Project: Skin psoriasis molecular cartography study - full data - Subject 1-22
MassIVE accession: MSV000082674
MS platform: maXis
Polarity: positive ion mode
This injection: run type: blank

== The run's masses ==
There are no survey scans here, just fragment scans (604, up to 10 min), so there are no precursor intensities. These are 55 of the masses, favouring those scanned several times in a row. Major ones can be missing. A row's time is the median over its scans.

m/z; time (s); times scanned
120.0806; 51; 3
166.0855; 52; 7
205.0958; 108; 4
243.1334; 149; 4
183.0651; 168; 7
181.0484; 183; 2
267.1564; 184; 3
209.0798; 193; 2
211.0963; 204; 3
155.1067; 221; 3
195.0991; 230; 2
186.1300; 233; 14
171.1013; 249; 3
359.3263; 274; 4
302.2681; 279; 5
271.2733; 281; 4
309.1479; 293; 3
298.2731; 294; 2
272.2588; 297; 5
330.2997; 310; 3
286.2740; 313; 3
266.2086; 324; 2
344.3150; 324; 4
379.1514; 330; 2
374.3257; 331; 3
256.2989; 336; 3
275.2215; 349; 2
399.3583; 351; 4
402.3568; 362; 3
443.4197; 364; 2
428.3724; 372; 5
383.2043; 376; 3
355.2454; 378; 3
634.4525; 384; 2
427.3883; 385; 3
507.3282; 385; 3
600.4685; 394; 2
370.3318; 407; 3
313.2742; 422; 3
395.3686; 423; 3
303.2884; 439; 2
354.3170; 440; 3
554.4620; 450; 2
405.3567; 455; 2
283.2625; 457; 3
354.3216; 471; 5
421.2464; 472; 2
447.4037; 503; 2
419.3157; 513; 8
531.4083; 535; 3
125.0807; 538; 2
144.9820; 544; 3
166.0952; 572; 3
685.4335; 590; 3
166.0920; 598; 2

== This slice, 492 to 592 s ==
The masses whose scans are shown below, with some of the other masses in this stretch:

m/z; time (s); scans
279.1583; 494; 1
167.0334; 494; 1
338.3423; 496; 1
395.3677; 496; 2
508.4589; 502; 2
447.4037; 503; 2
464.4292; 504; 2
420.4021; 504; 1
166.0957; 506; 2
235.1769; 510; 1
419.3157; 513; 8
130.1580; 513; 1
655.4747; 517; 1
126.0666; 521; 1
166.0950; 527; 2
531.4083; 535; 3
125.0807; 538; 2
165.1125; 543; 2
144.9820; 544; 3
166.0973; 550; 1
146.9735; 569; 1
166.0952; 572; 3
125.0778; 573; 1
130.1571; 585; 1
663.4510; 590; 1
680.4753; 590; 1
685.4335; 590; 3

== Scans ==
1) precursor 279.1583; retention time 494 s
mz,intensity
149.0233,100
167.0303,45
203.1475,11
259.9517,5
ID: Ion C16H23O4+, likely [M+H]+ of C16H22O4; structure open. Likely class: Benzene and substituted derivatives.
Candidates for C16H22O4 [M+H]+, with the chance of each: Octyl hydrogen phthalate, CCCCCCCCOC(=O)c1ccccc1C(=O)O: 0.34; Diisobutyl phthalate, CC(C)COC(=O)c1ccccc1C(=O)OCC(C)C: 0.08; MEHP, CCCCC(CC)COC(=O)c1ccccc1C(=O)O: 0.05; not listed: 0.53
Fragment ions: 149.0233: C8H5O3+ (loss of C8H18O)

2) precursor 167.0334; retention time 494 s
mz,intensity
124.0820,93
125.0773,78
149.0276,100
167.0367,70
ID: Ion formula probably C8H7O4+.

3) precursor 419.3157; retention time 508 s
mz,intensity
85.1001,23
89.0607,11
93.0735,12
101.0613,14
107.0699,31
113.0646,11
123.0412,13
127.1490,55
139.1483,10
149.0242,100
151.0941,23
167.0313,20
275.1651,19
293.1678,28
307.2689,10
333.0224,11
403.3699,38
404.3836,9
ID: Composition C26H43O4+; not identified further. Likely class: Benzene and substituted derivatives.
Fragment ions: 85.1001: C6H13+; 107.0699: C4H11O3+; 127.1490: C9H19+; 139.1483: C10H19+; 149.0242: C8H5O3+; 275.1651: C17H23O3+ (loss of C9H20O)

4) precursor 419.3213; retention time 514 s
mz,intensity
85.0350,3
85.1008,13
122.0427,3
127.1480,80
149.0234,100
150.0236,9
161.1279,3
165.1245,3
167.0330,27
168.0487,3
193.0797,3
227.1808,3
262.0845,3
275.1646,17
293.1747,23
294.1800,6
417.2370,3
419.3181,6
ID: Small ions: 127.1480 C9H19+, 85.1008 C6H13+. No confident formula. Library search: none.

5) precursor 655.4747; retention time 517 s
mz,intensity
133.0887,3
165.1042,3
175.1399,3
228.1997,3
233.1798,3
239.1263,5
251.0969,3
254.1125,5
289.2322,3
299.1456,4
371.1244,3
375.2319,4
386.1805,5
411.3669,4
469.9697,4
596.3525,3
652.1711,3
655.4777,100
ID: Ion formula probably C37H67O9+. This scan alone may not settle the call.

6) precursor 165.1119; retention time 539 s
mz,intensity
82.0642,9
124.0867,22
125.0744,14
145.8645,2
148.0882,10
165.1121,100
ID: Ion formula probably C8H13N4+. This spectrum alone may not be enough to confirm it.
Fragment ions: 82.0642: C5H8N+ (loss of C3H5N3); 124.0867: C6H10N3+ (loss of C2H3N); 165.1121: C8H13N4+ precursor

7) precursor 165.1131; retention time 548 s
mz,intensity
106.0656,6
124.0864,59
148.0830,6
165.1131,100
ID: Composition C8H13N4+; not identified further.
Fragment ions: 106.0656: C7H8N+ (loss of CH5N3); 124.0864: C6H10N3+ (loss of C2H3N); 165.1131: C8H13N4+ precursor

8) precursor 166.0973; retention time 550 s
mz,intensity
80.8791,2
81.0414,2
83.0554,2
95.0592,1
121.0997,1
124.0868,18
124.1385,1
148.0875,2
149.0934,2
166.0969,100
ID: Ion C8H12N3O+, likely [M+H]+ of C8H11N3O; structure open.
Candidates for C8H11N3O [M+H]+, with the chance of each: 1-(5,6,7,8-tetrahydroimidazo[1,2-a]pyrimidin-2-yl)ethanone, CC(=O)c1cn2c(n1)NCCC2: 0.09; CC(=O)Nc1cc(C)cc(N)n1 (in silico): 0.07; CC(=O)Nc1ccc(C)c(N)n1 (in silico): 0.03; not listed: 0.81
Fragment ions: 95.0592: C5H7N2+ (loss of C3H5NO); 124.0868: C6H10N3+ (loss of C2H2O); 148.0875: C8H10N3+ (loss of H2O); 149.0934: C8H11N3+•; 166.0969: C8H12N3O+ precursor

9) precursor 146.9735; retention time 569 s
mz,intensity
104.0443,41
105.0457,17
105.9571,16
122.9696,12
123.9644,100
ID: Likely inorganic or metal-containing ion. This scan alone may not settle the call.

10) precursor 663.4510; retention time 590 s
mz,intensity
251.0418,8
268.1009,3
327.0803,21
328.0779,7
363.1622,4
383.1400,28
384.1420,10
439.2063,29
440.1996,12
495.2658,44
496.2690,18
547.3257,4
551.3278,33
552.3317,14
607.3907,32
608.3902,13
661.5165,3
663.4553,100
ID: Formula C42H63O4P, ion [M+H]+. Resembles Tris(2,4-di-tert-butylphenyl)phosphate (CC(C)(C)c1ccc(OP(=O)(Oc2ccc(C(C)(C)C)cc2C(C)(C)C)Oc2ccc(C(C)(C)C)cc2C(C)(C)C)c(C(C)(C)C)c1) but not peak for peak; possibly an isomer. Class: Organic acids and derivatives / Organic phosphoric acids and derivatives.
Fragment ions: 383.1400: C22H24O4P+; 439.2063: C26H32O4P+; 495.2658: C30H40O4P+ (loss of C12H24); 551.3278: C34H48O4P+ (loss of C8H16); 607.3907: C38H56O4P+ (loss of C4H8); 663.4553: C42H64O4P+ precursor

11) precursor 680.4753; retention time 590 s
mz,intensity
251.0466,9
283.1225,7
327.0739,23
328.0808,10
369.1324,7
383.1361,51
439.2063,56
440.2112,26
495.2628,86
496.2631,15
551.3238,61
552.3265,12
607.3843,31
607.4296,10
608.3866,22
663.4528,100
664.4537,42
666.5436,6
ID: Elutes with scan 10, and the two masses fit one molecule, C42H63O4P, as [M+H]+ there and [M+NH4]+ here. That would make the ion C42H67NO4P+.
Fragment ions: 251.0466: C12H12O4P+; 495.2628: C30H40O4P+ (loss of C12H27N); 496.2631: C29H39NO4P+ (loss of C13H28); 551.3238: C34H48O4P+ (loss of C8H19N); 608.3866: C37H55NO4P+ (loss of C5H12); 663.4528: C42H64O4P+ (loss of NH3)

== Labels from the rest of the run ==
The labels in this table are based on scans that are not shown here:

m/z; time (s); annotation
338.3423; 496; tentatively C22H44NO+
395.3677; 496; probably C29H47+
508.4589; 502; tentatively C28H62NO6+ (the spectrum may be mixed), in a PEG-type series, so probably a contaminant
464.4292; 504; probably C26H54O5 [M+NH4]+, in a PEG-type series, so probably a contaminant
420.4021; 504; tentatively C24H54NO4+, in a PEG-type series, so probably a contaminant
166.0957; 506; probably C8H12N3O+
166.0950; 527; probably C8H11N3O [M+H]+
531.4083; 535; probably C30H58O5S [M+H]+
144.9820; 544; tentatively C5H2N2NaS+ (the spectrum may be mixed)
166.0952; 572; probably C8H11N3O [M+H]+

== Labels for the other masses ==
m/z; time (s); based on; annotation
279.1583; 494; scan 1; probably C16H22O4 [M+H]+
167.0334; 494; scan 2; tentatively C8H7O4+
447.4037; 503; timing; probably [M+H]+ of the molecule that gives 464.4292 (C26H54O5), in a PEG-type series, so probably a contaminant
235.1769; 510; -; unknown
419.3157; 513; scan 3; C26H43O4+
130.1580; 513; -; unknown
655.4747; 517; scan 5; tentatively C37H67O9+
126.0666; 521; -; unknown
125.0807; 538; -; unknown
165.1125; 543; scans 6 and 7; tentatively C8H13N4+
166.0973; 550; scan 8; probably C8H11N3O [M+H]+
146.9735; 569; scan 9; probably an inorganic or metal-containing ion
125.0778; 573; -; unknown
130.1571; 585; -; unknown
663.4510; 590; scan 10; tentatively Tris(2,4-di-tert-butylphenyl)phosphate or an isomer, C42H63O4P [M+H]+, usually a lab contaminant
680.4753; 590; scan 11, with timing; probably [M+NH4]+ of the molecule that gives 663.4510 (tentatively Tris(2,4-di-tert-butylphenyl)phosphate or an isomer), usually a lab contaminant
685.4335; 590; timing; probably [M+Na]+ of the molecule that gives 663.4510 (tentatively Tris(2,4-di-tert-butylphenyl)phosphate or an isomer), usually a lab contaminant

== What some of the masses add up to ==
- At 504 s, 2 masses probably come from one molecule, C26H54O5, in a PEG-type series, so probably a contaminant: 464.4292 [M+NH4]+ and 447.4037 [M+H]+.
- At 590 s, 3 masses probably come from one molecule, tentatively Tris(2,4-di-tert-butylphenyl)phosphate or an isomer (C42H63O4P), usually a lab contaminant: 663.4510 [M+H]+, 685.4335 [M+Na]+ and 680.4753 [M+NH4]+.